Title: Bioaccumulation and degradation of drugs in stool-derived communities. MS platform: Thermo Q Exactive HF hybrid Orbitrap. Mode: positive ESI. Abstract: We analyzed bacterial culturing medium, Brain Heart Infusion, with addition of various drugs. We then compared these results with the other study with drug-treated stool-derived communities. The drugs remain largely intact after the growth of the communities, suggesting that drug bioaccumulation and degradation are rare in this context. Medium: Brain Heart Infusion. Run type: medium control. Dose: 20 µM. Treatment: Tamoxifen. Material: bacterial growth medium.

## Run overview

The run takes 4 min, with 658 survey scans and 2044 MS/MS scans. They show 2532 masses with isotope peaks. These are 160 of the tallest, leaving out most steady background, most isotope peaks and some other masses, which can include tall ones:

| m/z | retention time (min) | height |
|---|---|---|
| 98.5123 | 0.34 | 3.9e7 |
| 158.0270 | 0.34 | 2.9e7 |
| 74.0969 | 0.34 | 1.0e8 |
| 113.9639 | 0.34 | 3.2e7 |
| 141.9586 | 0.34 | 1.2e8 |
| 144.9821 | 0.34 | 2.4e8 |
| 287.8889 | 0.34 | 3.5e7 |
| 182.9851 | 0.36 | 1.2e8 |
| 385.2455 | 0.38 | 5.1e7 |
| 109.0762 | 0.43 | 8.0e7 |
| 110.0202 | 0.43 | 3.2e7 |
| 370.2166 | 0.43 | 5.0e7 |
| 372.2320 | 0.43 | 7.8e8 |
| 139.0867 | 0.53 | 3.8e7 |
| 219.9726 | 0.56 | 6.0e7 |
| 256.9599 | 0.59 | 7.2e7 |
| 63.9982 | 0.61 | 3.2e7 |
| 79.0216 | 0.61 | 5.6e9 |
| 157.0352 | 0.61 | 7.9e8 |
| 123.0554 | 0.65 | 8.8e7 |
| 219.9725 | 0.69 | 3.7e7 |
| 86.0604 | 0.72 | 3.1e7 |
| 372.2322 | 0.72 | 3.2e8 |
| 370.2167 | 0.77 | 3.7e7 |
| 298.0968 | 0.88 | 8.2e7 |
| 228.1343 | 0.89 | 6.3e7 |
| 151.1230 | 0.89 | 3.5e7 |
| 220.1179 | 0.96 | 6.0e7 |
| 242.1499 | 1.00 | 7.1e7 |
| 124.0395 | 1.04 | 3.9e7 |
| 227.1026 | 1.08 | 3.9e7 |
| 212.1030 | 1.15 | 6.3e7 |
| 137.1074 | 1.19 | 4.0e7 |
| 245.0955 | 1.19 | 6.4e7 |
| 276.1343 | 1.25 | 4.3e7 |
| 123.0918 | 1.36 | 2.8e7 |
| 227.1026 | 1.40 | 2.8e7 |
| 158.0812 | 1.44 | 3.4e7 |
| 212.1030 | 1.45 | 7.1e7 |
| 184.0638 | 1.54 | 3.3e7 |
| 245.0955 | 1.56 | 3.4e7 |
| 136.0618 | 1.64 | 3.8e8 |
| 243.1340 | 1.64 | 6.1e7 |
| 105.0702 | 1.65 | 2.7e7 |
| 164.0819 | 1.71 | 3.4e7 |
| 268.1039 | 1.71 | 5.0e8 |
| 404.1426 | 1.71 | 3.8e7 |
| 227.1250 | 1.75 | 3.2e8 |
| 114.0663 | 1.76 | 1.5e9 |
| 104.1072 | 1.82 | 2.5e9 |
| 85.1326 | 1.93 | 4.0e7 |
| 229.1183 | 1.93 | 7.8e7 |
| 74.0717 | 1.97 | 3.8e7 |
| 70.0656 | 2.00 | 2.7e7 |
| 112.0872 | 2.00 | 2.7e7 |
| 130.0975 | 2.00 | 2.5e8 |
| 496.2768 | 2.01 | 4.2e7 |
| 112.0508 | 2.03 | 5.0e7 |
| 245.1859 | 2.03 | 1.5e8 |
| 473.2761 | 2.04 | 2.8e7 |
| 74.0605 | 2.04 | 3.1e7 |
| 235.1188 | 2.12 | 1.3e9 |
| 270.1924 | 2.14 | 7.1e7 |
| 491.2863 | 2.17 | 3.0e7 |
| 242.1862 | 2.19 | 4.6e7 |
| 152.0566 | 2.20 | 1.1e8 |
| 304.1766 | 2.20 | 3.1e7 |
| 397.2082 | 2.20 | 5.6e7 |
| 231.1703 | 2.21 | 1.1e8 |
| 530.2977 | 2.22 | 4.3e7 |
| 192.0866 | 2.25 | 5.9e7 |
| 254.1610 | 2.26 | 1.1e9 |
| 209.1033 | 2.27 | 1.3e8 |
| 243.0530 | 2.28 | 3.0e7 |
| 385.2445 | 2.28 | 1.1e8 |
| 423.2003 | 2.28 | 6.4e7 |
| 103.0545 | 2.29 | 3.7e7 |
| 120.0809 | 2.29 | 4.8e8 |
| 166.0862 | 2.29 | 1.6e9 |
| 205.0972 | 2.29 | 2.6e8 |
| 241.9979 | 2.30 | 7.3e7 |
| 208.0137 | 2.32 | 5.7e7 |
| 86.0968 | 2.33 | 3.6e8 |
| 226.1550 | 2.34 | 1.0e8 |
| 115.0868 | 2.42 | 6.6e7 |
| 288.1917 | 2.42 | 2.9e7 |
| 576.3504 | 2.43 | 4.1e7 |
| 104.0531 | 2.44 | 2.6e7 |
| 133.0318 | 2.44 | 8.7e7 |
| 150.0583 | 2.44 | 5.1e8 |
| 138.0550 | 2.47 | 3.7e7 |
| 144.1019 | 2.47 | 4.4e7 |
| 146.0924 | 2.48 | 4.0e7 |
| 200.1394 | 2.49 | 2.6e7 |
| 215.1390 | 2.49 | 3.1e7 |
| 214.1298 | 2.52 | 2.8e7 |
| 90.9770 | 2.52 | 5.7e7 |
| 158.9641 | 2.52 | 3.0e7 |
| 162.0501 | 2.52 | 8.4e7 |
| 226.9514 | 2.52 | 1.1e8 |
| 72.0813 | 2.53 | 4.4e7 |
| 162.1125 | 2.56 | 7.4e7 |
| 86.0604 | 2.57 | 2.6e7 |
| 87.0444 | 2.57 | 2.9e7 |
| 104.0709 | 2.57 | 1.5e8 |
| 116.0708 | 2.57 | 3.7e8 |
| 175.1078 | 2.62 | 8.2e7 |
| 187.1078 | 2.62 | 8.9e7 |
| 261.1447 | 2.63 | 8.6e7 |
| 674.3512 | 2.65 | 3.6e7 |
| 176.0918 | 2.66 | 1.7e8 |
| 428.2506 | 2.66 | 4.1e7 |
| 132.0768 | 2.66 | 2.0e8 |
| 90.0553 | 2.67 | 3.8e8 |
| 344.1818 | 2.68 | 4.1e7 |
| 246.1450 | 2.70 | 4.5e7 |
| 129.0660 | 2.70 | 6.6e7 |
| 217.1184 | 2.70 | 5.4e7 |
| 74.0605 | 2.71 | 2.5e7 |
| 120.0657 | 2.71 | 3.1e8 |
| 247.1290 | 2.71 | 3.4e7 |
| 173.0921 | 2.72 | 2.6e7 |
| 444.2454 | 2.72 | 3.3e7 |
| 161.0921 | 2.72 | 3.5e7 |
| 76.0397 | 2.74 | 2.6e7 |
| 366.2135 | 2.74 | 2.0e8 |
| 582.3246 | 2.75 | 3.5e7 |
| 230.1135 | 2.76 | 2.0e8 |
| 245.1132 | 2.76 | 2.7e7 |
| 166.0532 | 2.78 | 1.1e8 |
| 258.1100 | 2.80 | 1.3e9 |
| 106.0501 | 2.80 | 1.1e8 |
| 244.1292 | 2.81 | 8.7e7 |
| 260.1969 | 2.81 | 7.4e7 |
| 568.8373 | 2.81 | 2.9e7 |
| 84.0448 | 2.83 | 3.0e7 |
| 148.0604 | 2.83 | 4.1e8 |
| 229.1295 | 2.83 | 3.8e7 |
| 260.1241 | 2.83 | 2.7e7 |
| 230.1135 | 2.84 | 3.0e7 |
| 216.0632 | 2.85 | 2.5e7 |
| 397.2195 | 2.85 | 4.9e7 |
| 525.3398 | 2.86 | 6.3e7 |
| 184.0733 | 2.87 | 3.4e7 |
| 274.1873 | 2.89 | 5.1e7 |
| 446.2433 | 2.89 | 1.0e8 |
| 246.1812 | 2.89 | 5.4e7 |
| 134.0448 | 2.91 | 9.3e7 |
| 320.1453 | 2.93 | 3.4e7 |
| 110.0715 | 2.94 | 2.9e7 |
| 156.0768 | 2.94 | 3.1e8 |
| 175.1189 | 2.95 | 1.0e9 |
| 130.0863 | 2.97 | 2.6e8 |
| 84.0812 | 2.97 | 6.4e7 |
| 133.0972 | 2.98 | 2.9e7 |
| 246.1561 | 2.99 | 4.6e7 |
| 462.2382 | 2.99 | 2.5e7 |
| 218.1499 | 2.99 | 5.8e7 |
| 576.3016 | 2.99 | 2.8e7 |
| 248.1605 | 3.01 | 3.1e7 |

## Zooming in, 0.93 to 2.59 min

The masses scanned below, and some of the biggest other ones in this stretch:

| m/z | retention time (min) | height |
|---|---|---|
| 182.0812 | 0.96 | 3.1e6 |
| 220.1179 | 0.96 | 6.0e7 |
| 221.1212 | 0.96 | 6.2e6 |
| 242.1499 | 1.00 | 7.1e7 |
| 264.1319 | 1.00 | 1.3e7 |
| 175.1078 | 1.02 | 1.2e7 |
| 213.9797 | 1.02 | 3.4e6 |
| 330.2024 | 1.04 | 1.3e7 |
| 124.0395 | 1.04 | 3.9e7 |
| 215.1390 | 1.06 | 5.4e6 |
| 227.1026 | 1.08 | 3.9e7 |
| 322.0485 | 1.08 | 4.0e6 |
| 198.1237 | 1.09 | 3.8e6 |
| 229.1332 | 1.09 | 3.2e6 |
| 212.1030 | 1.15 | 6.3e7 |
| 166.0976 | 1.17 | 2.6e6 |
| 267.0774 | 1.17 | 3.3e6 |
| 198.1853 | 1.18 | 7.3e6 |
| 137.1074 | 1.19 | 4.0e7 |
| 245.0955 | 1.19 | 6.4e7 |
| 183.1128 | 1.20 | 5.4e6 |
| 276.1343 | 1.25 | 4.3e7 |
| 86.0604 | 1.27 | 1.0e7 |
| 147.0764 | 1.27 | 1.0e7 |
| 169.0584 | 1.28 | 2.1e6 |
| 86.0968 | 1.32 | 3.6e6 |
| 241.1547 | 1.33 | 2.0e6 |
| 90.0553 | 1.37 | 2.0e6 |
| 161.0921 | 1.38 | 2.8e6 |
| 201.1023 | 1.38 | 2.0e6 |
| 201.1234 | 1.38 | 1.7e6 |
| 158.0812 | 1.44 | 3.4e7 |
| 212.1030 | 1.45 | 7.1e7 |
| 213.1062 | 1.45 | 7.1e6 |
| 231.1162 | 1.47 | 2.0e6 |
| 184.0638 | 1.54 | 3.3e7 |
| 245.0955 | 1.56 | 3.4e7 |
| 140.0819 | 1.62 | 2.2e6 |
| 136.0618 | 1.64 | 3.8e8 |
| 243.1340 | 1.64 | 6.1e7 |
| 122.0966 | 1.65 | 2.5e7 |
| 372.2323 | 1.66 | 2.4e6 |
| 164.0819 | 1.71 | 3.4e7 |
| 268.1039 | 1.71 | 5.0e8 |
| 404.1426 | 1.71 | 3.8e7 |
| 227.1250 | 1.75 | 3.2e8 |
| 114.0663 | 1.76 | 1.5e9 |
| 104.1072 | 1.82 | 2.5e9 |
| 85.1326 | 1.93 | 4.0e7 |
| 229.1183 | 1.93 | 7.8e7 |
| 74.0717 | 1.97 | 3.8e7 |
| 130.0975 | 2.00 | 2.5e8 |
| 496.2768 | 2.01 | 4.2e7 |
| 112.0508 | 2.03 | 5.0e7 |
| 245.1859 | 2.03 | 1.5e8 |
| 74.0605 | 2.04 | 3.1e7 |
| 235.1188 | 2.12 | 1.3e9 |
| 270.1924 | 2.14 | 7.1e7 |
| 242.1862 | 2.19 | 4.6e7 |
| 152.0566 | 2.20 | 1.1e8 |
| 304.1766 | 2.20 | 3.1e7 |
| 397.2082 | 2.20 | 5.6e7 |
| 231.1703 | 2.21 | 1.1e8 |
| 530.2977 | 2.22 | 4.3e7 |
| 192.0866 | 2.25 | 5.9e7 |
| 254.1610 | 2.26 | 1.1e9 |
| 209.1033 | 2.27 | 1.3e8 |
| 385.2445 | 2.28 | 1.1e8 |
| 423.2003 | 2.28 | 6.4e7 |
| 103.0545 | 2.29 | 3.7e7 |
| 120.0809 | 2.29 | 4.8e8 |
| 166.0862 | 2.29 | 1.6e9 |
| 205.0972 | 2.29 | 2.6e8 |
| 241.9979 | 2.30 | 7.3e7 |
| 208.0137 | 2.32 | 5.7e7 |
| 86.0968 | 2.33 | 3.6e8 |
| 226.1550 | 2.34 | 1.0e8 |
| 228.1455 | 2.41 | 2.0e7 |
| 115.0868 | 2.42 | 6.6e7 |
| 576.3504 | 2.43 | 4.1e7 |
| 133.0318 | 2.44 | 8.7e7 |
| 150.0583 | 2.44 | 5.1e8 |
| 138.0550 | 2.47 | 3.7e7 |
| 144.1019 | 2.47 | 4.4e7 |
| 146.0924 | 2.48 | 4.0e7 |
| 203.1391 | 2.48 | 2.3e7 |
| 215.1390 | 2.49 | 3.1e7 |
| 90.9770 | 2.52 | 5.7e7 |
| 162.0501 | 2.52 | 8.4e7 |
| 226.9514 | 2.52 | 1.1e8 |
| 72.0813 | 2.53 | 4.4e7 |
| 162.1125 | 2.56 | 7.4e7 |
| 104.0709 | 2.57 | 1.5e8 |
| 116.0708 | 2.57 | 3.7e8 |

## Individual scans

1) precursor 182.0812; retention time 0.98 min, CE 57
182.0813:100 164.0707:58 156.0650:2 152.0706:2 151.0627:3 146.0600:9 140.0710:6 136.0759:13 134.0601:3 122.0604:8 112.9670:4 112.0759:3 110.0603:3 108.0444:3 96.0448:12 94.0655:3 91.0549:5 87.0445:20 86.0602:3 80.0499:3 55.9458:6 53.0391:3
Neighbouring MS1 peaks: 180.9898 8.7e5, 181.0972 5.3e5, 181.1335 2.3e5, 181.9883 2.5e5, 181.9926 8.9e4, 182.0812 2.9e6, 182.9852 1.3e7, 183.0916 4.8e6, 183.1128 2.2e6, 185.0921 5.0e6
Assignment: C9H12NO3+; most likely C9H11NO3 as [M+H]+. No structure assigned.
Peaks:
  m/z 53.0391 C4H5+ (loss of C5H7NO3)
  m/z 80.0499 C5H6N+ (loss of C4H6O3)
  m/z 86.0602 C4H8NO+ (loss of C5H4O2)
  m/z 87.0445 C4H7O2+ (loss of C5H5NO)
  m/z 91.0549 C7H7+ (loss of C2H5NO3)
  m/z 94.0655 C6H8N+ (loss of C3H4O3)
  m/z 96.0448 C5H6NO+ (loss of C4H6O2)
  m/z 108.0444 C6H6NO+ (loss of C3H6O2)
  m/z 110.0603 C6H8NO+ (loss of C3H4O2)
  m/z 112.0759 C6H10NO+ (loss of C3H2O2)
  m/z 122.0604 C7H8NO+ (loss of C2H4O2)
  m/z 134.0601 C8H8NO+ (loss of CH4O2)
  m/z 136.0759 C8H10NO+ (loss of CH2O2)
  m/z 140.0710 C7H10NO2+ (loss of C2H2O)
  m/z 146.0600 C9H8NO+ (loss of 2 H2O)
  m/z 152.0706 C8H10NO2+ (loss of CH2O)
  m/z 156.0650 C7H10NO3+ (loss of C2H2)
  m/z 164.0707 C9H10NO2+ (loss of H2O)
  m/z 182.0813 C9H12NO3+ precursor

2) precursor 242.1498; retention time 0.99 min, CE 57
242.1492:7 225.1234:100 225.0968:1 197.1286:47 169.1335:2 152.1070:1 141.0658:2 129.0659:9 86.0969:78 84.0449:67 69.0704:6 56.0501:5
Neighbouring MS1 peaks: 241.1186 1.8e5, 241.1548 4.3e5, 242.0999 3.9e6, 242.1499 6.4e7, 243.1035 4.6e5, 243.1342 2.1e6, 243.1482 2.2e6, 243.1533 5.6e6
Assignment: Tentatively CC(C)CC1NC(=O)C(CCC(N)=O)NC1=O or a related isomer (C11H19N3O3, [M+H]+).
Peaks:
  m/z 56.0501 C3H6N+ (loss of C8H14N2O3)
  m/z 69.0704 C5H9+ (loss of C6H11N3O3)
  m/z 84.0449 C4H6NO+ (loss of C7H14N2O2)
  m/z 86.0969 C5H12N+ (loss of C6H8N2O3)
  m/z 129.0659 C5H9N2O2+ (loss of C6H11NO)
  m/z 197.1286 C10H17N2O2+ (loss of CH3NO)
  m/z 225.1234 C11H17N2O3+ (loss of NH3)
  m/z 242.1492 C11H20N3O3+ precursor

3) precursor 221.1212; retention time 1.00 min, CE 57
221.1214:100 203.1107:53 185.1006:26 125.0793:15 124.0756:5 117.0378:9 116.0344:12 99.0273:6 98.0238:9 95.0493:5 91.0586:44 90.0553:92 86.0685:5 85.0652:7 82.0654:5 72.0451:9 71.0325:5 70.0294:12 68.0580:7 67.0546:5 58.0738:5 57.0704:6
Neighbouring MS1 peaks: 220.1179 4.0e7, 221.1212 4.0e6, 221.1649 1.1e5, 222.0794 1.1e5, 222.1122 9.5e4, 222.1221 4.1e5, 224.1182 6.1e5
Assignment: Composition C9H18NO5+; not identified further. The selected precursor is its M+1 isotope peak.

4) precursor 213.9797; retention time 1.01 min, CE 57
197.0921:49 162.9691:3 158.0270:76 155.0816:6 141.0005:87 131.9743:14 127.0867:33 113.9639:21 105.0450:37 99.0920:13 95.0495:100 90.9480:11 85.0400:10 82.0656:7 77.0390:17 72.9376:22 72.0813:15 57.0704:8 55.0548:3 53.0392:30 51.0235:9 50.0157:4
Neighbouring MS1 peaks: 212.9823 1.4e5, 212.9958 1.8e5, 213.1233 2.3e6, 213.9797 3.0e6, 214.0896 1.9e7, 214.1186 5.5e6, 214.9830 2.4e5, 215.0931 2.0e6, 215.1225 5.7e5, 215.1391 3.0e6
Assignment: Low-mass fragments fit 51.0235 C4H3+. The spectrum may be mixed.

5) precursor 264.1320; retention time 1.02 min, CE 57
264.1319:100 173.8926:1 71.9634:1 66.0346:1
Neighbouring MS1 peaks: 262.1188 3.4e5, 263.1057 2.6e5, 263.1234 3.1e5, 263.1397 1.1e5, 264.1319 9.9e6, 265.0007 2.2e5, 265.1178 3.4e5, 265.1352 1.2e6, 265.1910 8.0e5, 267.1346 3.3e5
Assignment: Comes out with scan 2, and together they fit one molecule, C11H19N3O3, as [M+H]+ there and [M+Na]+ here. So this ion is probably C11H19N3NaO3+.

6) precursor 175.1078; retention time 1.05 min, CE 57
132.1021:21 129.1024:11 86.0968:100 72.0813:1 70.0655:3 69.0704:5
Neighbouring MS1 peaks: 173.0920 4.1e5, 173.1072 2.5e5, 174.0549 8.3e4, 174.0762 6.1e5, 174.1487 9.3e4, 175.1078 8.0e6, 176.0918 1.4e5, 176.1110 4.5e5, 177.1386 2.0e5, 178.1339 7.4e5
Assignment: Tentatively 2-(carbamoylamino)-3-methylpentanoic acid, CCC(C)C(NC(N)=O)C(=O)O or a related isomer (C7H14N2O3, [M+H]+). Likely class: Carboxylic acids and derivatives.
Chance of each structure for C7H14N2O3 [M+H]+:
  2-(carbamoylamino)-3-methylpentanoic acid, CCC(C)C(NC(N)=O)C(=O)O 40%
  CC(C)CC(NC(N)=O)C(=O)O 4%
  not listed 56%
Peaks:
  m/z 69.0704 C5H9+ (loss of C2H6N2O3)
  m/z 86.0968 C5H12N+ (loss of C2H3NO3)
  m/z 129.1024 C6H13N2O+ (loss of CH2O2)
  m/z 132.1021 C6H14NO2+ (loss of HNCO)

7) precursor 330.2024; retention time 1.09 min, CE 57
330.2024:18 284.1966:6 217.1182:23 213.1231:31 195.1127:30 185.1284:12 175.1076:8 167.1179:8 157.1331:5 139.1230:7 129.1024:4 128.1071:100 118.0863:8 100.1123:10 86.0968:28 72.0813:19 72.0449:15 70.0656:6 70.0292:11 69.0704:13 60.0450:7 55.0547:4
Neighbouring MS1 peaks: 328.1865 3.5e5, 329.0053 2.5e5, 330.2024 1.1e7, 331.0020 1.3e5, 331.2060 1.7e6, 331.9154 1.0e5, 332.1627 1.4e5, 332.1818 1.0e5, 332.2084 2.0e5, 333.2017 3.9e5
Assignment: C15H28N3O5+; most likely C15H27N3O5 as [M+H]+. No structure assigned. Likely class: Carboxylic acids and derivatives.
Peaks:
  m/z 55.0547 C4H7+
  m/z 60.0450 C2H6NO+
  m/z 69.0704 C5H9+
  m/z 70.0292 C3H4NO+
  m/z 70.0656 C4H8N+
  m/z 72.0449 C3H6NO+
  m/z 72.0813 C4H10N+
  m/z 86.0968 C5H12N+
  m/z 100.1123 C6H14N+
  m/z 118.0863 C5H12NO2+
  m/z 128.1071 C7H14NO+
  m/z 129.1024 C6H13N2O+
  m/z 139.1230 C8H15N2+ (loss of C7H13NO5)
  m/z 157.1331 C8H17N2O+ (loss of C7H11NO4)
  m/z 167.1179 C9H15N2O+ (loss of C6H13NO4)
  m/z 175.1076 C7H15N2O3+ (loss of C8H13NO2)
  m/z 185.1284 C9H17N2O2+ (loss of C6H11NO3)
  m/z 195.1127 C10H15N2O2+ (loss of C5H13NO3)
  m/z 213.1231 C10H17N2O3+ (loss of C5H11NO2)
  m/z 217.1182 C9H17N2O4+ (loss of C6H11NO)
  m/z 330.2024 C15H28N3O5+ precursor

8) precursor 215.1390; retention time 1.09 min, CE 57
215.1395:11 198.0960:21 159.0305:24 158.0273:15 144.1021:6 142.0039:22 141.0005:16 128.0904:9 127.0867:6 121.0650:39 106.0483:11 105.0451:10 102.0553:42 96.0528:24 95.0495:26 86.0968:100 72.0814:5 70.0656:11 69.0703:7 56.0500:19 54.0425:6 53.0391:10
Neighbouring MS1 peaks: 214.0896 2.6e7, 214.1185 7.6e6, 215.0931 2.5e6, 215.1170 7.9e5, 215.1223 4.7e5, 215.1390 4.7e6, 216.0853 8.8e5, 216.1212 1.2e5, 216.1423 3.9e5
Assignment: C10H19N2O3+; most likely C10H18N2O3 as [M+H]+. No structure assigned.
Peaks:
  m/z 53.0391 C4H5+ (loss of C6H14N2O3)
  m/z 56.0500 C3H6N+ (loss of C7H13NO3)
  m/z 69.0703 C5H9+ (loss of C5H10N2O3)
  m/z 70.0656 C4H8N+ (loss of C6H11NO3)
  m/z 72.0814 C4H10N+ (loss of C6H9NO3)
  m/z 86.0968 C5H12N+ (loss of C5H7NO3)
  m/z 95.0495 C6H7O+ (loss of C4H12N2O2)
  m/z 102.0553 C4H8NO2+ (loss of C6H11NO)
  m/z 105.0451 C6H5N2+
  m/z 121.0650 C8H9O+
  m/z 127.0867 C6H11N2O+ (loss of C4H8O2)
  m/z 144.1021 C7H14NO2+ (loss of C3H5NO)
  m/z 215.1395 C10H19N2O3+ precursor

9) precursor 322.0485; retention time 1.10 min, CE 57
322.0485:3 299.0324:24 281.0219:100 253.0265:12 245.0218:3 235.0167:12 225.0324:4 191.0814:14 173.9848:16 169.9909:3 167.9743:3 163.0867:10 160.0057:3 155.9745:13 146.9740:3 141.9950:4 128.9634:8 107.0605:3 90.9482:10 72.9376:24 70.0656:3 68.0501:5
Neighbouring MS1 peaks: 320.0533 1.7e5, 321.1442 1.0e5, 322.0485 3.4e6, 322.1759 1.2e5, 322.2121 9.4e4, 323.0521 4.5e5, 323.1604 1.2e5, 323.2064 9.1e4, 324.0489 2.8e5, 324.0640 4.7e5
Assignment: Probably not a sample metabolite as such: iron adduct ion, FeC12H16N3O4+.

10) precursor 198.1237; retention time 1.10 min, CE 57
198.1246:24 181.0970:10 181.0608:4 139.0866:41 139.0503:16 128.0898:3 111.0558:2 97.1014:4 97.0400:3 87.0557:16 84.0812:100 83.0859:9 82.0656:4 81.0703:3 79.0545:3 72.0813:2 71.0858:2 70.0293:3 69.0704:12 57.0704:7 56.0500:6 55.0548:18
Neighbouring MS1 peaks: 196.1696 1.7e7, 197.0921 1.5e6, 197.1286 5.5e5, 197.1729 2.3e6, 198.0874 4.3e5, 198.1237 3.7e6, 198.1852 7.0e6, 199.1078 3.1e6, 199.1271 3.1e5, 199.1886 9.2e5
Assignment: Best ion formula, uncertain: C9H16N3O2+. The spectrum may be mixed.
Peaks:
  m/z 55.0548 C4H7+ (loss of C5H9N3O2)
  m/z 56.0500 C3H6N+ (loss of C6H10N2O2)
  m/z 57.0704 C4H9+ (loss of C5H7N3O2)
  m/z 69.0704 C5H9+ (loss of C4H7N3O2)
  m/z 83.0859 C6H11+ (loss of C3H5N3O2)
  m/z 84.0812 C5H10N+ (loss of C4H6N2O2)
  m/z 87.0557 C3H7N2O+ (loss of C6H9NO)
  m/z 97.1014 C7H13+ (loss of C2H3N3O2)
  m/z 139.0503 C6H7N2O2+ (loss of C3H9N)
  m/z 139.0866 C7H11N2O+ (loss of C2H5NO)
  m/z 181.0970 C9H13N2O2+ (loss of NH3)
  m/z 198.1246 C9H16N3O2+ precursor

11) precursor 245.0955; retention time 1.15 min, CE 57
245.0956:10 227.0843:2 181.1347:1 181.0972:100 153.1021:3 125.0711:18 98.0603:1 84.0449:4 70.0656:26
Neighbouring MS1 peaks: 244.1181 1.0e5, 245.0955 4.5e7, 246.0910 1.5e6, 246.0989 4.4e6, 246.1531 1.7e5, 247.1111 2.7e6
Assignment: Tentatively Cyclo(L-Pro-OMet), C[S+]([O-])CCC1NC(=O)C2CCCN2C1=O or a related isomer (C10H16N2O3S, [M+H]+). Likely class: Carboxylic acids and derivatives.
Peaks:
  m/z 70.0656 C4H8N+ (loss of C6H9NO3S)
  m/z 125.0711 C6H9N2O+ (loss of C4H8O2S)
  m/z 181.0972 C9H13N2O2+ (loss of CH4OS)
  m/z 245.0956 C10H17N2O3S+ precursor

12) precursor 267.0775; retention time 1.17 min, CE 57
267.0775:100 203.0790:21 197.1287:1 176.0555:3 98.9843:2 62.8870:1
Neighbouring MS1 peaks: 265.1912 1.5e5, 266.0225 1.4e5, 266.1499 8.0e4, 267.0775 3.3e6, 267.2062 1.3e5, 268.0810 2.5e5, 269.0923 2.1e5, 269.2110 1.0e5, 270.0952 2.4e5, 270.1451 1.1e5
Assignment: Elutes with scan 11, and the two masses fit one molecule, C10H16N2O3S, as [M+H]+ there and [M+Na]+ here. So this ion is probably C10H16N2NaO3S+.
Chance of each structure for C10H16N2O3S [M+Na]+:
  Cyclo(L-Pro-OMet), C[S+]([O-])CCC1NC(=O)C2CCCN2C1=O 37%
  not listed 63%
Peaks:
  m/z 176.0555 C7H9N2NaO2+•
  m/z 203.0790 C9H12N2NaO2+ (loss of CH4OS)
  m/z 267.0775 C10H16N2NaO3S+ precursor

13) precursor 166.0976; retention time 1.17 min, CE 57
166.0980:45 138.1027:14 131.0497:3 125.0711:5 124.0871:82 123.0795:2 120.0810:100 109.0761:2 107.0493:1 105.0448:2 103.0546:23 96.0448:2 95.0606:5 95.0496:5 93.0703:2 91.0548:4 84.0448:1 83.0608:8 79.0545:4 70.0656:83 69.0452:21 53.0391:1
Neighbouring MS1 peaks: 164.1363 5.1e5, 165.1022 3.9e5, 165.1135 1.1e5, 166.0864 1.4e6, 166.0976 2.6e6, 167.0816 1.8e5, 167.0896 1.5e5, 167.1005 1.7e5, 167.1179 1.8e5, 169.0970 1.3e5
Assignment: C8H12N3O+; most likely C8H11N3O as [M+H]+. No structure assigned.
Peaks:
  m/z 69.0452 C3H5N2+ (loss of C5H7NO)
  m/z 70.0656 C4H8N+ (loss of C4H4N2O)
  m/z 83.0608 C4H7N2+ (loss of C4H5NO)
  m/z 91.0548 C7H7+ (loss of CH5N3O)
  m/z 95.0496 C6H7O+ (loss of C2H5N3)
  m/z 95.0606 C5H7N2+ (loss of C3H5NO)
  m/z 124.0871 C6H10N3+ (loss of C2H2O)
  m/z 125.0711 C6H9N2O+ (loss of C2H3N)
  m/z 138.1027 C7H12N3+ (loss of CO)
  m/z 166.0980 C8H12N3O+ precursor

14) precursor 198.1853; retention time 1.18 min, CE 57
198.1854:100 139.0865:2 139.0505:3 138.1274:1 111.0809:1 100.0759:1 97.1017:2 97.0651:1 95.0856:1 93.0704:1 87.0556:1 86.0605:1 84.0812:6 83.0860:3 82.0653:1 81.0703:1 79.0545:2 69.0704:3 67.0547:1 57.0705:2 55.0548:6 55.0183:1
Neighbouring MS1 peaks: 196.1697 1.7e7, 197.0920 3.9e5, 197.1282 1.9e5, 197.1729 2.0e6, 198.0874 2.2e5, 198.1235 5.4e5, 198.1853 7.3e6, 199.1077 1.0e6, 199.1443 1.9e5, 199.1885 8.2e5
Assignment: Tentatively Azacyclotridecan-2-one, O=C1CCCCCCCCCCCN1 (C12H23NO, [M+H]+).
Chance of each structure:
  Azacyclotridecan-2-one, O=C1CCCCCCCCCCCN1 as [M+H]+ 63%
  5-aminododecanoic acid, CCCCCCCC(N)CCCC(=O)O as [M+H-H2O]+ 3%
  not listed 34%
Peaks:
  m/z 55.0183 C3H3O+ (loss of C9H21N)
  m/z 55.0548 C4H7+ (loss of C8H17NO)
  m/z 57.0705 C4H9+ (loss of C8H15NO)
  m/z 67.0547 C5H7+ (loss of C7H17NO)
  m/z 69.0704 C5H9+ (loss of C7H15NO)
  m/z 79.0545 C6H7+
  m/z 81.0703 C6H9+ (loss of C6H15NO)
  m/z 82.0653 C5H8N+ (loss of C7H16O)
  m/z 83.0860 C6H11+ (loss of C6H13NO)
  m/z 84.0812 C5H10N+ (loss of C7H14O)
  m/z 86.0605 C4H8NO+ (loss of C8H16)
  m/z 93.0704 C7H9+
  m/z 95.0856 C7H11+ (loss of C5H13NO)
  m/z 97.0651 C6H9O+ (loss of C6H15N)
  m/z 97.1017 C7H13+ (loss of C5H11NO)
  m/z 100.0759 C5H10NO+ (loss of C7H14)
  m/z 111.0809 C7H11O+ (loss of C5H13N)
  m/z 138.1274 C9H16N+ (loss of C3H8O)
  m/z 198.1854 C12H24NO+ precursor

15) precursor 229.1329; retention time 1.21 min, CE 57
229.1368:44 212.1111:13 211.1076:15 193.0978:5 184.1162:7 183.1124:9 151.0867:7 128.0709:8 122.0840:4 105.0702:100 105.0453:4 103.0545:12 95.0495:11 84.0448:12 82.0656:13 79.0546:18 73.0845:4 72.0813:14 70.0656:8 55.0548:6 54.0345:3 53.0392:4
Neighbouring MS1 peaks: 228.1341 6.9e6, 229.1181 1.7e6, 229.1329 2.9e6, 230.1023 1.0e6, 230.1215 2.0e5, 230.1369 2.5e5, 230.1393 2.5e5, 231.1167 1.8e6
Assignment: Low-mass fragments fit 151.0867 C8H11N2O+, 105.0702 C8H9+, 103.0545 C8H7+, 95.0495 C6H7O+, 84.0448 C4H6NO+, 82.0656 C5H8N+, 79.0546 C6H7+, 72.0813 C4H10N+, 70.0656 C4H8N+, 55.0548 C4H7+. Tentative formulas, best first: C14H17N2O+ 0.20. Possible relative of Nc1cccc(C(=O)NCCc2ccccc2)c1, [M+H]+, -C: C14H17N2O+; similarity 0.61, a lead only.

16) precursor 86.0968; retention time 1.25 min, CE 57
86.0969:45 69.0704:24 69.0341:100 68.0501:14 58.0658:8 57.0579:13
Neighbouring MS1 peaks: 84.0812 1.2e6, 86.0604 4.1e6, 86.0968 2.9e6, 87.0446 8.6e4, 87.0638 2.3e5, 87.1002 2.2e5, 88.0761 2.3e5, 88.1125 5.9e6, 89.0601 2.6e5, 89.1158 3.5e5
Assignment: C5H12N+; most likely C5H11N as [M+H]+. No structure assigned. The spectrum may be mixed.

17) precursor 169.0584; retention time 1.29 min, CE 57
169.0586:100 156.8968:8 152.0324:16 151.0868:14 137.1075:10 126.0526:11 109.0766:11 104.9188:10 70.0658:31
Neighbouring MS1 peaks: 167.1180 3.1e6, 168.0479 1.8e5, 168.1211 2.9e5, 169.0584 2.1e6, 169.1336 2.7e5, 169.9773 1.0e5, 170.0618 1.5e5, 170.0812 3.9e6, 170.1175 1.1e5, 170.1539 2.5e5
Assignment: C5H10N2NaO3+; most likely C5H10N2O3 as [M+Na]+. No structure assigned. This scan alone may not settle the call.
Chance of each structure for C5H10N2O3 [M+Na]+:
  Glutamine, NC(=O)CCC(N)C(=O)O 34%
  4-Ureido-butyric acid, NC(=O)NCCCC(=O)O 5%
  not listed 61%
Peaks:
  m/z 70.0658 C4H8N+ (loss of CH2NNaO3)
  m/z 126.0526 C4H9NNaO2+ (loss of HNCO)
  m/z 152.0324 C5H7NNaO3+ (loss of NH3)
  m/z 169.0586 C5H10N2NaO3+ precursor

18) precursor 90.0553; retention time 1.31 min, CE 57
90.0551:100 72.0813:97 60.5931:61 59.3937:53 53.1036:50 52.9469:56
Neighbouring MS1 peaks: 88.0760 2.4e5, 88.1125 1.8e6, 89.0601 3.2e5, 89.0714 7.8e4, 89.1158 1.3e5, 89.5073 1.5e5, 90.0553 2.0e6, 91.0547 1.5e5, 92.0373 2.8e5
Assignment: Best ion formula, uncertain: C3H8NO2+. This scan alone may not settle the call. Much of the strong signal is not assigned to this ion.

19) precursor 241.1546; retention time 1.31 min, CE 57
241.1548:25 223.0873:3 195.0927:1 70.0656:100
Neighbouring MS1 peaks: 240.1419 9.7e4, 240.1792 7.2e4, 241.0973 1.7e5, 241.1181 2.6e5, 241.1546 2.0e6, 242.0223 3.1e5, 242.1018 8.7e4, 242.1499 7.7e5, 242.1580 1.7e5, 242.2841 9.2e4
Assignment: C12H21N2O3+; most likely C12H20N2O3 as [M+H]+. No structure assigned. Likely class: Carboxylic acids and derivatives.
Chance of each structure for C12H20N2O3 [M+H]+:
  O=C(NC1(C(=O)O)CCCCC1)C1CCCN1 41%
  not listed 59%
Peaks:
  m/z 70.0656 C4H8N+ (loss of C8H13NO3)
  m/z 241.1548 C12H21N2O3+ precursor

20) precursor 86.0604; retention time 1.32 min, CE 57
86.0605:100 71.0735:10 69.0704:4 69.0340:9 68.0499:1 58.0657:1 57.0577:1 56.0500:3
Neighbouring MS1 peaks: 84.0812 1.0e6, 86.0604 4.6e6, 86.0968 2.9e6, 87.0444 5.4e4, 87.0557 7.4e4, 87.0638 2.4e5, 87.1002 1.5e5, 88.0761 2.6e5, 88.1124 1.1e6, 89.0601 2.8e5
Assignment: Best ion formula, uncertain: C4H8NO+.
Peaks:
  m/z 56.0500 C3H6N+ (loss of CH2O)
  m/z 58.0657 C3H8N+ (loss of CO)
  m/z 68.0499 C4H6N+ (loss of H2O)
  m/z 69.0340 C4H5O+ (loss of NH3)
  m/z 86.0605 C4H8NO+ precursor

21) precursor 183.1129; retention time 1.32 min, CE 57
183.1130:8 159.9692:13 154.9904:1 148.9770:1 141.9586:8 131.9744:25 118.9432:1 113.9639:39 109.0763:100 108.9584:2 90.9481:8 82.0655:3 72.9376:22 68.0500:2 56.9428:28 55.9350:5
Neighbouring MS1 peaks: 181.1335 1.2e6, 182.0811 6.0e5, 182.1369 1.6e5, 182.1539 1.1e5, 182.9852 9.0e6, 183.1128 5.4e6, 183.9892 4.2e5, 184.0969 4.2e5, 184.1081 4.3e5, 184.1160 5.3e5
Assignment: Likely inorganic or metal-containing ion. This scan alone may not settle the call. The spectrum may be mixed.

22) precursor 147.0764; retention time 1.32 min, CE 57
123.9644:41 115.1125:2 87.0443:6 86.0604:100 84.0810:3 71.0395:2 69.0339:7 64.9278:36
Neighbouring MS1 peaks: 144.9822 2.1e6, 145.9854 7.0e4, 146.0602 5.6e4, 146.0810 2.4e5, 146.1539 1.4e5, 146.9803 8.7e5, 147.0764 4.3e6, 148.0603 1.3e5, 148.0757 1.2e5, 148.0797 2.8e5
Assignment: Elutes with scan 17, and together they fit one molecule, C5H10N2O3, as [M+Na]+ there and [M+H]+ here. Tentatively 4-Ureido-butyric acid, NC(=O)NCCCC(=O)O (C5H10N2O3, [M+H]+).
Chance of each structure for C5H10N2O3 [M+H]+:
  4-Ureido-butyric acid, NC(=O)NCCCC(=O)O 50%
  not listed 50%
Peaks:
  m/z 69.0339 C4H5O+ (loss of CH6N2O2)
  m/z 86.0604 C4H8NO+ (loss of CH3NO2)
  m/z 87.0443 C4H7O2+ (loss of CH4N2O)

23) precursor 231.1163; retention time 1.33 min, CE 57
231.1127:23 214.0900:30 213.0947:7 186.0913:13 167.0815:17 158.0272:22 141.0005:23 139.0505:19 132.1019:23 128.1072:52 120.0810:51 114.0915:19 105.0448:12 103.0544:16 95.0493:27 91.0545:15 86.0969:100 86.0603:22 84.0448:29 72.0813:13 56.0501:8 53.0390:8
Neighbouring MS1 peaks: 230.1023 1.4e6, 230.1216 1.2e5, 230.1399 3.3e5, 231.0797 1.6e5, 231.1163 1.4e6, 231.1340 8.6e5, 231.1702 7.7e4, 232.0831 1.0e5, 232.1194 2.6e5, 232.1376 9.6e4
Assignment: Best ion formula, uncertain: C10H19N2O2S+.
Peaks:
  m/z 53.0390 C4H5+ (loss of C6H14N2O2S)
  m/z 56.0501 C3H6N+ (loss of C7H13NO2S)
  m/z 72.0813 C4H10N+ (loss of C6H9NO2S)
  m/z 84.0448 C4H6NO+ (loss of C6H13NOS)
  m/z 86.0603 C4H8NO+ (loss of C6H11NOS)
  m/z 86.0969 C5H12N+ (loss of C5H7NO2S)
  m/z 91.0545 C7H7+
  m/z 95.0493 C6H7O+ (loss of C4H12N2OS)
  m/z 103.0544 C8H7+
  m/z 105.0448 C6H5N2+
  m/z 114.0915 C6H12NO+ (loss of C4H7NOS)
  m/z 120.0810 C8H10N+
  m/z 128.1072 C7H14NO+ (loss of C3H5NOS)
  m/z 132.1019 C6H14NO2+ (loss of C4H5NS)
  m/z 139.0505 C6H7N2O2+
  m/z 158.0272 C6H8NO2S+ (loss of C4H11N)
  m/z 167.0815 C8H11N2O2+
  m/z 214.0900 C10H16NO2S+ (loss of NH3)

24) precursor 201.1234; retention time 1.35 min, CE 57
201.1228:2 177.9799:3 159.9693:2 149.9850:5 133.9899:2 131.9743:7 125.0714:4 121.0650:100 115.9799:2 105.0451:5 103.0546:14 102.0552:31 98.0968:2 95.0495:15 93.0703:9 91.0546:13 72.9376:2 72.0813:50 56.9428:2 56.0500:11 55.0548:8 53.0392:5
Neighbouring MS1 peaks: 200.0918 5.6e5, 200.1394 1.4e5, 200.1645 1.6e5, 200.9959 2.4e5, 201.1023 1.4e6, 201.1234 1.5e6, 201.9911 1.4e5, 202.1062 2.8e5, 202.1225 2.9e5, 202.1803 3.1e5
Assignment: Tentatively 1-(2-amino-3-methylbutanoyl)azetidine-2-carboxylic acid, CC(C)C(N)C(=O)N1CCC1C(=O)O or a related isomer (C9H16N2O3, [M+H]+). The spectrum may be mixed.
Peaks:
  m/z 53.0392 C4H5+ (loss of C5H12N2O3)
  m/z 55.0548 C4H7+ (loss of C5H10N2O3)
  m/z 56.0500 C3H6N+ (loss of C6H11NO3)
  m/z 72.0813 C4H10N+ (loss of C5H7NO3)
  m/z 91.0546 C7H7+
  m/z 93.0703 C7H9+ (loss of C2H8N2O3)
  m/z 95.0495 C6H7O+ (loss of C3H10N2O2)
  m/z 102.0552 C4H8NO2+ (loss of C5H9NO)
  m/z 103.0546 C8H7+
  m/z 105.0451 C6H5N2+
  m/z 121.0650 C8H9O+
  m/z 201.1228 C9H17N2O3+ precursor

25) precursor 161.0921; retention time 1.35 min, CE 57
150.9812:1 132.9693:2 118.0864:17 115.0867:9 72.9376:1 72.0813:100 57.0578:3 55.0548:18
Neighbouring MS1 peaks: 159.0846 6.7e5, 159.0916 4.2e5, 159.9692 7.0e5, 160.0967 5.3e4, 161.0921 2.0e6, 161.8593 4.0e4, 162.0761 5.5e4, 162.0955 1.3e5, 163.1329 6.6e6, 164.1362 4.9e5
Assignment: [M+H]+ of C6H12N2O3, probably N-carbamoyl-valine, CC(C)C(NC(N)=O)C(=O)O.
Chance of each structure for C6H12N2O3 [M+H]+:
  N-carbamoyl-valine, CC(C)C(NC(N)=O)C(=O)O 80%
  not listed 20%
Peaks:
  m/z 55.0548 C4H7+ (loss of C2H6N2O3)
  m/z 72.0813 C4H10N+ valine immonium
  m/z 115.0867 C5H11N2O+ (loss of CH2O2)
  m/z 118.0864 C5H12NO2+ (loss of HNCO)

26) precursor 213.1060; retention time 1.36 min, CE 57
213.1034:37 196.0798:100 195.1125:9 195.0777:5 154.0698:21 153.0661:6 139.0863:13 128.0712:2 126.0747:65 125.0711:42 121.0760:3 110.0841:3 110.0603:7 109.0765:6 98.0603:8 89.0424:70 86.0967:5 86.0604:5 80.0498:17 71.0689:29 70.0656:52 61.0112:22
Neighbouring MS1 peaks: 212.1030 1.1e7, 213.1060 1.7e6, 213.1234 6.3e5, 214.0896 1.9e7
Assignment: Composition C9H14N3O3+; not identified further. The selected precursor is its M+1 isotope peak.

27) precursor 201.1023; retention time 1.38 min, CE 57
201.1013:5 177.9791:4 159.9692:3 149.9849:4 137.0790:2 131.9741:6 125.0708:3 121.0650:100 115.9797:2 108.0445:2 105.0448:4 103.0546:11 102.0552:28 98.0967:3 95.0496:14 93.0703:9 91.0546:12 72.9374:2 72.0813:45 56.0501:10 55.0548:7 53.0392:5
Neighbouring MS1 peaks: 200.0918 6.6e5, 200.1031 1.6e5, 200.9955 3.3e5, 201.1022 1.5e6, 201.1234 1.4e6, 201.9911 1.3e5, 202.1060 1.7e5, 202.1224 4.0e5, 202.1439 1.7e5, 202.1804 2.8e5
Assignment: Best ion formula, uncertain: C12H13N2O+. The spectrum may be mixed.
Peaks:
  m/z 53.0392 C4H5+ (loss of C8H8N2O)
  m/z 55.0548 C4H7+ (loss of C8H6N2O)
  m/z 56.0501 C3H6N+ (loss of C9H7NO)
  m/z 91.0546 C7H7+ (loss of C5H6N2O)
  m/z 93.0703 C7H9+ (loss of C5H4N2O)
  m/z 95.0496 C6H7O+ (loss of C6H6N2)
  m/z 103.0546 C8H7+ (loss of C4H6N2O)
  m/z 105.0448 C6H5N2+ (loss of C6H8O)
  m/z 121.0650 C8H9O+ (loss of C4H4N2)
  m/z 201.1013 C12H13N2O+ precursor

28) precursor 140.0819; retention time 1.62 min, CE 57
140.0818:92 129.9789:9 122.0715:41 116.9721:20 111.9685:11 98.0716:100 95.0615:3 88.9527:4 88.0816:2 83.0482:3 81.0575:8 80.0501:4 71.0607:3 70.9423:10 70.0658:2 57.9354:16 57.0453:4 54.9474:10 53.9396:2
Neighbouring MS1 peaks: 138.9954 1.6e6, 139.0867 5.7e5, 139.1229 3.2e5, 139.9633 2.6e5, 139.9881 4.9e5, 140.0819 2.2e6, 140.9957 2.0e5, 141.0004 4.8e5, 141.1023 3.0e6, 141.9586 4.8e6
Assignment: C6H10N3O+; most likely C6H9N3O as [M+H]+. No structure assigned.
Peaks:
  m/z 98.0716 C4H8N3+ (loss of C2H2O)
  m/z 122.0715 C6H8N3+ (loss of H2O)
  m/z 140.0818 C6H10N3O+ precursor

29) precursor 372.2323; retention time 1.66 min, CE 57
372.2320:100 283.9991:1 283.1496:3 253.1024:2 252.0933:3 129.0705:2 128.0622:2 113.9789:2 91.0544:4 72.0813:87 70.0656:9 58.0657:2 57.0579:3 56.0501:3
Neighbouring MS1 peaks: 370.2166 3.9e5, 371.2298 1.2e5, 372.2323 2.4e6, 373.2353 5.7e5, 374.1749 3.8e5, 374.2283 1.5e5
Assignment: [M+H]+ of tamoxifen (C26H29NO); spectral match. C(CC)(=C(c1ccccc1)c1ccc(OCCN(C)C)cc1)c1ccccc1.
Peaks:
  m/z 56.0501 C3H6N+
  m/z 58.0657 C3H8N+ dimethyliminium
  m/z 70.0656 C4H8N+
  m/z 72.0813 C4H10N+
  m/z 91.0544 C7H7+
  m/z 129.0705 C10H9+
  m/z 372.2320 C26H30NO+ precursor

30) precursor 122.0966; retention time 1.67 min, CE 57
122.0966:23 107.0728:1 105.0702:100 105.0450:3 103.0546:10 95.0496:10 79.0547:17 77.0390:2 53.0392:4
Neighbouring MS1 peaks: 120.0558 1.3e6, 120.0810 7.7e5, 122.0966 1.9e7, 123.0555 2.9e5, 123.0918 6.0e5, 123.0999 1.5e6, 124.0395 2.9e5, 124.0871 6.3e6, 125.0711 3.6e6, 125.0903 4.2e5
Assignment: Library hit: Phenethylamine; C8H11N; [M+H]+; NCCc1ccccc1.
Peaks:
  m/z 53.0392 C4H5+ (loss of C4H7N)
  m/z 77.0390 C6H5+ phenyl
  m/z 79.0547 C6H7+ (loss of C2H5N)
  m/z 105.0702 C8H9+ (loss of NH3)
  m/z 122.0966 C8H12N+ precursor

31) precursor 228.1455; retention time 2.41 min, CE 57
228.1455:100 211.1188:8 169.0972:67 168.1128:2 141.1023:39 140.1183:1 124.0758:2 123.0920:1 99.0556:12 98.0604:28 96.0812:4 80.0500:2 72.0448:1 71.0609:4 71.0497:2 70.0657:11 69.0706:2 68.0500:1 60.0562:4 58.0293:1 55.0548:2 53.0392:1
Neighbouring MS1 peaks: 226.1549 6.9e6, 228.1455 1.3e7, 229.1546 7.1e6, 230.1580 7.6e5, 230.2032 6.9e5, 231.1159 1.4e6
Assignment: Composition C9H18N5O2+; not identified further. Likely class: Carboxylic acids and derivatives.
Peaks:
  m/z 70.0657 C4H8N+ (loss of C5H10N4O2)
  m/z 71.0609 C3H7N2+ (loss of C6H11N3O2)
  m/z 96.0812 C6H10N+ (loss of C3H8N4O2)
  m/z 98.0604 C5H8NO+ (loss of C4H10N4O)
  m/z 99.0556 C4H7N2O+ (loss of C5H11N3O)
  m/z 141.1023 C7H13N2O+ (loss of C2H5N3O)
  m/z 169.0972 C8H13N2O2+ (loss of CH5N3)
  m/z 211.1188 C9H15N4O2+ (loss of NH3)
  m/z 228.1455 C9H18N5O2+ precursor

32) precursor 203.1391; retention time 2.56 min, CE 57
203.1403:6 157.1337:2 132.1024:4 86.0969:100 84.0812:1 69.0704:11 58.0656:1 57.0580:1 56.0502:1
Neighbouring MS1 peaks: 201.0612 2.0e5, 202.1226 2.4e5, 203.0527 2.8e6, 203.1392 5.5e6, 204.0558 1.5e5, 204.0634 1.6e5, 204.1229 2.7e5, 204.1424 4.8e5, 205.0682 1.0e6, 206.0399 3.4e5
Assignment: C9H19N2O3+; most likely C9H18N2O3 as [M+H]+. No structure assigned.
Chance of each structure for C9H18N2O3 [M+H]+:
  Ala-Ile, CCC(C)C(NC(=O)C(C)N)C(=O)O 24%
  Ala-Leu, CC(C)CC(NC(=O)C(C)N)C(=O)O 4%
  not listed 72%
Peaks:
  m/z 69.0704 C5H9+ (loss of C4H10N2O3)
  m/z 86.0969 C5H12N+ (loss of C4H7NO3)
  m/z 132.1024 C6H14NO2+ (loss of C3H5NO)
  m/z 203.1403 C9H19N2O3+ precursor

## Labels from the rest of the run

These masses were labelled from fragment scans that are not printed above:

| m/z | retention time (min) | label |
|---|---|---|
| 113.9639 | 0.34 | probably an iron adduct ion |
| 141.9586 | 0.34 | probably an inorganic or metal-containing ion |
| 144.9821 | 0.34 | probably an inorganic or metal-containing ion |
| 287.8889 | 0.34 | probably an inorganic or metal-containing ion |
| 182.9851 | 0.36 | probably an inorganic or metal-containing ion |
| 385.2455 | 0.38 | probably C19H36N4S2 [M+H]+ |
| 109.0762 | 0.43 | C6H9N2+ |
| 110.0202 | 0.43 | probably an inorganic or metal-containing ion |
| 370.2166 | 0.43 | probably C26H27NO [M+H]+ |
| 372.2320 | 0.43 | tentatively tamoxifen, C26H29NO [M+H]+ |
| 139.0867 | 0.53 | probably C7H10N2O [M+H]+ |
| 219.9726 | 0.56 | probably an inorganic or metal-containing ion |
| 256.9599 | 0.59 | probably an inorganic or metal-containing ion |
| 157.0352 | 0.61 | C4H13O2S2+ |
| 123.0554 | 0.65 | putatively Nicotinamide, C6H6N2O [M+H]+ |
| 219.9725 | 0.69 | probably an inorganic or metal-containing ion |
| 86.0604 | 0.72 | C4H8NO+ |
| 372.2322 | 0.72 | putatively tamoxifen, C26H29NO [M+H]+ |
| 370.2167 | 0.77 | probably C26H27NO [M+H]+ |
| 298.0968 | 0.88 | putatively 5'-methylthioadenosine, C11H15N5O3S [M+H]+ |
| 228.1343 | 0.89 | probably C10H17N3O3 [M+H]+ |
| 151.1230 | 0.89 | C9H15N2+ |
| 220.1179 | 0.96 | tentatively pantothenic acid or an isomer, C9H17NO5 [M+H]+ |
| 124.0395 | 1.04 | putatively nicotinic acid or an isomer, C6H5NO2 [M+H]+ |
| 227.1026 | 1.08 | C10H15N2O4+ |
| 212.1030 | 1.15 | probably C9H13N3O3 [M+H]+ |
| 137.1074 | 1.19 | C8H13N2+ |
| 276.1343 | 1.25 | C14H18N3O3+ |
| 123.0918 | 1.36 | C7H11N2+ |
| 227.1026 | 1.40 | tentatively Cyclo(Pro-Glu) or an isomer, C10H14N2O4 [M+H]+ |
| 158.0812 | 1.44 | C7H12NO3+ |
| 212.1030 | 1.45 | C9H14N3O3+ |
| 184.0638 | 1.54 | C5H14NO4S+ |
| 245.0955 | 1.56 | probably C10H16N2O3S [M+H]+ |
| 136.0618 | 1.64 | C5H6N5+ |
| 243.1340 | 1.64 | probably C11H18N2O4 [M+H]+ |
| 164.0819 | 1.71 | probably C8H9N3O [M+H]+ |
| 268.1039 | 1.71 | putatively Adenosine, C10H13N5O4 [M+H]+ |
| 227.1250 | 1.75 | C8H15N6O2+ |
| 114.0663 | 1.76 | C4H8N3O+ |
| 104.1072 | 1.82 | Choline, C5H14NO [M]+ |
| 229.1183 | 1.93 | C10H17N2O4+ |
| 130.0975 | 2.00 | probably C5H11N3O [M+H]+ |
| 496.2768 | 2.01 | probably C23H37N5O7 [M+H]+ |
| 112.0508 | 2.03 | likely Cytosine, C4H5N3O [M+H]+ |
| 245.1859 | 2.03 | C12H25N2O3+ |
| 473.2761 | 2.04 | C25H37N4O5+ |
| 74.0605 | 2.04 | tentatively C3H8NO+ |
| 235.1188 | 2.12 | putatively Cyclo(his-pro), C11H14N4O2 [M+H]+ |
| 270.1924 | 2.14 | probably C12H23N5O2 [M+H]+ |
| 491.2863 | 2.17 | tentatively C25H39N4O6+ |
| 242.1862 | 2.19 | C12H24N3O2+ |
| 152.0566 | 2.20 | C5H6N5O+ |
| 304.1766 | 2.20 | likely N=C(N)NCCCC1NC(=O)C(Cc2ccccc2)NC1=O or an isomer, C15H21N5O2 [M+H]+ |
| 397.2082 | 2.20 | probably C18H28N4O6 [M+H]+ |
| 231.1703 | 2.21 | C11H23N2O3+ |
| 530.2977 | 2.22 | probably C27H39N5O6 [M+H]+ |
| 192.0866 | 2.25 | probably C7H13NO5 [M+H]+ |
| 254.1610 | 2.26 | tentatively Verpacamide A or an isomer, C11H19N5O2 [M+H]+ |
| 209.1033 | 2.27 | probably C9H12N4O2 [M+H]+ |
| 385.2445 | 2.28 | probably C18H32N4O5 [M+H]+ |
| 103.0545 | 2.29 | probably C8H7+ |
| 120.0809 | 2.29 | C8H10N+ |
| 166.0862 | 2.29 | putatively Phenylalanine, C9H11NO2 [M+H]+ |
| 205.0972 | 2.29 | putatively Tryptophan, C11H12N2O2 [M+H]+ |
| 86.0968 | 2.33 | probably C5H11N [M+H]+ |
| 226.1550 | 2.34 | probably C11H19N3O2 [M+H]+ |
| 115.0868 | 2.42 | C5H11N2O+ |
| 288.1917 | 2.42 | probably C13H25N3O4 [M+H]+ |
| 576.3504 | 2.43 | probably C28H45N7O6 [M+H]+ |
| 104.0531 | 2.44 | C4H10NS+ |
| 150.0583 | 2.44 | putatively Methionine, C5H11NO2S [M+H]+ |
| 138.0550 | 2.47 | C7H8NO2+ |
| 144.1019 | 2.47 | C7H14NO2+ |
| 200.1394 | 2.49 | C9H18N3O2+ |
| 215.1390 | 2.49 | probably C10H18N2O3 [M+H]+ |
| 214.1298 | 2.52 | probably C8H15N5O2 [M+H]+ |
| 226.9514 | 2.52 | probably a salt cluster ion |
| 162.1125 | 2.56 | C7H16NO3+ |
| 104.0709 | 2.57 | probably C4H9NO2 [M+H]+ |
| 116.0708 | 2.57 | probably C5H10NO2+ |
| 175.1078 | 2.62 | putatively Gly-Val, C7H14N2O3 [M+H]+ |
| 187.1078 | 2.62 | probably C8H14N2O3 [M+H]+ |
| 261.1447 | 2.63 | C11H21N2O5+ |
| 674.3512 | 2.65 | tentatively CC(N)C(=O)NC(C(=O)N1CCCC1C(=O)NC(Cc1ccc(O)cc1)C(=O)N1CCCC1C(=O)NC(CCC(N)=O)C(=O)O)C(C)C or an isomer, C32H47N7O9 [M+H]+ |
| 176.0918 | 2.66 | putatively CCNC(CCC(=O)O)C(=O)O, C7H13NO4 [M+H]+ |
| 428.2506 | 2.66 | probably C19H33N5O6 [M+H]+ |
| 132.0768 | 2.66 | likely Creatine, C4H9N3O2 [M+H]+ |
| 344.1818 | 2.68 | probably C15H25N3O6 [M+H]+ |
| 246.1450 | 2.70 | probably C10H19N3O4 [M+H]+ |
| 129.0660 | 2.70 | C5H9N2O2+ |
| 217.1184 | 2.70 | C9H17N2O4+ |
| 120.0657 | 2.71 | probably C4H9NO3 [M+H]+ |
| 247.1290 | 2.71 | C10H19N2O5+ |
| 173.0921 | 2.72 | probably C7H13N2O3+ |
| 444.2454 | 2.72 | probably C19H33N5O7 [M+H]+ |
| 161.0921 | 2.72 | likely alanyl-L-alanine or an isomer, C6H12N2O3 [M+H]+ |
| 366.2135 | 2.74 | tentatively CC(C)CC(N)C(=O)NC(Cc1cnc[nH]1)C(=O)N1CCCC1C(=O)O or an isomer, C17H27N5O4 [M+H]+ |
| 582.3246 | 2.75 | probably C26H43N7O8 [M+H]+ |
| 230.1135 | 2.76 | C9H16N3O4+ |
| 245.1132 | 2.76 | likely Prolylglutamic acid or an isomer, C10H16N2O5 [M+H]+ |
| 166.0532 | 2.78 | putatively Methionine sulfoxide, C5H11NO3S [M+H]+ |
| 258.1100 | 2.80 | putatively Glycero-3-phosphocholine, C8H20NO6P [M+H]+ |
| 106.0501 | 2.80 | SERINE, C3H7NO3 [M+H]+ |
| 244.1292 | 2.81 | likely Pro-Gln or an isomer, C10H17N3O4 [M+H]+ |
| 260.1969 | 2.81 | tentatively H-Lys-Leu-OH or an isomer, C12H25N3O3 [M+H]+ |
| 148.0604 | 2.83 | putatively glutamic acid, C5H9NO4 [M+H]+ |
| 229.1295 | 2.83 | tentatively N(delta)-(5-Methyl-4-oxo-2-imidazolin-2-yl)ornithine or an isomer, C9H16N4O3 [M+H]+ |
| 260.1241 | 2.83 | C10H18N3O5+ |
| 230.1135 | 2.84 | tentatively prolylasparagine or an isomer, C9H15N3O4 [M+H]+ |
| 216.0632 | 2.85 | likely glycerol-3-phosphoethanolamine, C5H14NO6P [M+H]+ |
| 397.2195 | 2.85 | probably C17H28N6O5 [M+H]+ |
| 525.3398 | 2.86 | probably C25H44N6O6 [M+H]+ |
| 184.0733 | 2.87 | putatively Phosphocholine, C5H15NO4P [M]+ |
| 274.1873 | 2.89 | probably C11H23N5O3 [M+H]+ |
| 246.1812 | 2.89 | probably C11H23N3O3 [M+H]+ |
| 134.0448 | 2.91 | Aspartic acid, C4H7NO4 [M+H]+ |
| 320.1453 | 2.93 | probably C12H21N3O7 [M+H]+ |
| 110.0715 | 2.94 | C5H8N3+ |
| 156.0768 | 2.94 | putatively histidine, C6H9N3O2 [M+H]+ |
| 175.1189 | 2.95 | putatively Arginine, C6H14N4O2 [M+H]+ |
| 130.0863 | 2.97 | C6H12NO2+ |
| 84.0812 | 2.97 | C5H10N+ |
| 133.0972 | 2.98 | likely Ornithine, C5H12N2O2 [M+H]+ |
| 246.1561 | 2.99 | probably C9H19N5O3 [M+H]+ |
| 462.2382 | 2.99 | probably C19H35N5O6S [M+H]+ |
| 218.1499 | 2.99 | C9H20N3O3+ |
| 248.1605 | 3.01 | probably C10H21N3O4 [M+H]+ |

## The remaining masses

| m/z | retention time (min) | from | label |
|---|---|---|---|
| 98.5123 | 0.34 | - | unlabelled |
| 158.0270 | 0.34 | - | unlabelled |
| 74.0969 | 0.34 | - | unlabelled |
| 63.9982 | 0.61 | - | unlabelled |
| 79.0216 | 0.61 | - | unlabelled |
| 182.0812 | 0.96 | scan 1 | probably C9H11NO3 [M+H]+ |
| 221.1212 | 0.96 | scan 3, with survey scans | probably an isotope peak of 220.1179 |
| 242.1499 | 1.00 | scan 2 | tentatively CC(C)CC1NC(=O)C(CCC(N)=O)NC1=O or an isomer, C11H19N3O3 [M+H]+ |
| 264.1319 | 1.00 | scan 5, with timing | probably [M+Na]+ of the molecule that gives 242.1499 (tentatively CC(C)CC1NC(=O)C(CCC(N)=O)NC1=O or an isomer) |
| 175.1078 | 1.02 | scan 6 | tentatively 2-(carbamoylamino)-3-methylpentanoic acid or an isomer, C7H14N2O3 [M+H]+ |
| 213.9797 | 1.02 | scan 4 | unlabelled |
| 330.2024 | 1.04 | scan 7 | probably C15H27N3O5 [M+H]+ |
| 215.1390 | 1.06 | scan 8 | probably C10H18N2O3 [M+H]+ |
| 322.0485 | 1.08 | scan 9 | probably an iron adduct ion |
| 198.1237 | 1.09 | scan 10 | tentatively C9H16N3O2+ (the spectrum may be mixed) |
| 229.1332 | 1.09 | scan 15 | unlabelled |
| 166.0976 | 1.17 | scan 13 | probably C8H11N3O [M+H]+ |
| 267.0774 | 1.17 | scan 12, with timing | probably [M+Na]+ of the molecule that gives 245.0955 (tentatively Cyclo(L-Pro-OMet) or an isomer) |
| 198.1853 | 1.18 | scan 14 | tentatively Azacyclotridecan-2-one, C12H23NO [M+H]+, usually a lab contaminant |
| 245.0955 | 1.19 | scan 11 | tentatively Cyclo(L-Pro-OMet) or an isomer, C10H16N2O3S [M+H]+ |
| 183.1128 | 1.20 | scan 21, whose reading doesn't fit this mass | unlabelled |
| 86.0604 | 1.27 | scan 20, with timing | C4H8NO+, probably an in-source fragment of the molecule that gives 147.0764 (tentatively 4-Ureido-butyric acid) |
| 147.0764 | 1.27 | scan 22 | tentatively 4-Ureido-butyric acid, C5H10N2O3 [M+H]+ |
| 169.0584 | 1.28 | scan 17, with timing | probably [M+Na]+ of the molecule that gives 147.0764 (tentatively 4-Ureido-butyric acid) |
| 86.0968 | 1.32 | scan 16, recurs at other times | probably C5H11N [M+H]+ (the spectrum may be mixed) (perhaps background, or a peak's tail) |
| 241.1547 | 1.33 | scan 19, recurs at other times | probably C12H20N2O3 [M+H]+ (perhaps background, or a peak's tail) |
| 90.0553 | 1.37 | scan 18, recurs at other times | tentatively C3H8NO2+ (the spectrum may be mixed) (perhaps background, or a peak's tail) |
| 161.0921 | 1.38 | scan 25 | likely N-carbamoyl-valine, C6H12N2O3 [M+H]+ |
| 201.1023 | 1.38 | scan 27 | tentatively C12H13N2O+ (the spectrum may be mixed) |
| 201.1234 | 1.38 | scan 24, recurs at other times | tentatively 1-(2-amino-3-methylbutanoyl)azetidine-2-carboxylic acid or an isomer, C9H16N2O3 [M+H]+ (the spectrum may be mixed) (perhaps background, or a peak's tail) |
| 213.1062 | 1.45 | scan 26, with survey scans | probably an isotope peak of 212.1030 |
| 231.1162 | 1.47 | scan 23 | tentatively C10H19N2O2S+ |
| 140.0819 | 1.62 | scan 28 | probably C6H9N3O [M+H]+ |
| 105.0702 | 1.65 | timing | probably [M+H-NH3]+ of the molecule that gives 122.0966 (putatively Phenethylamine) |
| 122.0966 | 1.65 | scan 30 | putatively Phenethylamine, C8H11N [M+H]+ |
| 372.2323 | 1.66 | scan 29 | putatively tamoxifen, C26H29NO [M+H]+ |
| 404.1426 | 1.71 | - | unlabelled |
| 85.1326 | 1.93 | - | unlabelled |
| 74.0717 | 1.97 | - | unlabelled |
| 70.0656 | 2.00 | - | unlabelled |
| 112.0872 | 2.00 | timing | probably [M+H-H2O]+ of the molecule that gives 130.0975 (C5H11N3O) |
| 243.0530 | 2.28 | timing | probably [M+K]+ of the molecule that gives 205.0972 (putatively Tryptophan) |
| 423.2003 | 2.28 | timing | probably [M+K]+ of the molecule that gives 385.2445 (C18H32N4O5) |
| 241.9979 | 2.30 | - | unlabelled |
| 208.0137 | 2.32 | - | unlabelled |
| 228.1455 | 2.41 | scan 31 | C9H18N5O2+ |
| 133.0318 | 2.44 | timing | probably [M+H-NH3]+ of the molecule that gives 150.0583 (putatively Methionine) |
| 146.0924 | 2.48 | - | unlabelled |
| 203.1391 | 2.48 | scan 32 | probably C9H18N2O3 [M+H]+ |
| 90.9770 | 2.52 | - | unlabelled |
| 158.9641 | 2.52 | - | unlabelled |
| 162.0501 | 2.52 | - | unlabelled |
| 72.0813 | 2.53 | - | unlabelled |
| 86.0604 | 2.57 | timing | probably [M+H-H2O]+ of the molecule that gives 104.0709 (C4H9NO2) |
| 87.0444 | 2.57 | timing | probably [M+H-NH3]+ of the molecule that gives 104.0709 (C4H9NO2) |
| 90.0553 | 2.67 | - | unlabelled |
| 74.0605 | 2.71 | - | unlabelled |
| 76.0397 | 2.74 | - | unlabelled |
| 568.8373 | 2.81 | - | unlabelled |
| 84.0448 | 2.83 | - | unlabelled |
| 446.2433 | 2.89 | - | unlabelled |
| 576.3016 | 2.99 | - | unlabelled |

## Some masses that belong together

- At 1.00 min, 2 masses probably come from one molecule, tentatively CC(C)CC1NC(=O)C(CCC(N)=O)NC1=O or an isomer (C11H19N3O3): 242.1499 [M+H]+ and 264.1319 [M+Na]+.
- At 1.19 min, 2 masses probably come from one molecule, tentatively Cyclo(L-Pro-OMet) or an isomer (C10H16N2O3S): 245.0955 [M+H]+ and 267.0774 [M+Na]+.
- At 1.27 min, 3 masses probably come from one molecule, tentatively 4-Ureido-butyric acid (C5H10N2O3): 147.0764 [M+H]+, 169.0584 [M+Na]+ and 86.0604 fragment.
- At 1.65 min, 2 masses probably come from one molecule, putatively Phenethylamine (C8H11N): 122.0966 [M+H]+ and 105.0702 [M+H-NH3]+.
- At 2.00 min, 2 masses probably come from one molecule, C5H11N3O: 130.0975 [M+H]+ and 112.0872 [M+H-H2O]+.
- At 2.28 min, 2 masses probably come from one molecule, C18H32N4O5: 385.2445 [M+H]+ and 423.2003 [M+K]+.
- At 2.29 min, 2 masses probably come from one molecule, putatively Tryptophan (C11H12N2O2): 205.0972 [M+H]+ and 243.0530 [M+K]+.
- At 2.44 min, 2 masses probably come from one molecule, putatively Methionine (C5H11NO2S): 150.0583 [M+H]+ and 133.0318 [M+H-NH3]+.
- At 2.57 min, 3 masses probably come from one molecule, C4H9NO2: 104.0709 [M+H]+, 86.0604 [M+H-H2O]+ and 87.0444 [M+H-NH3]+.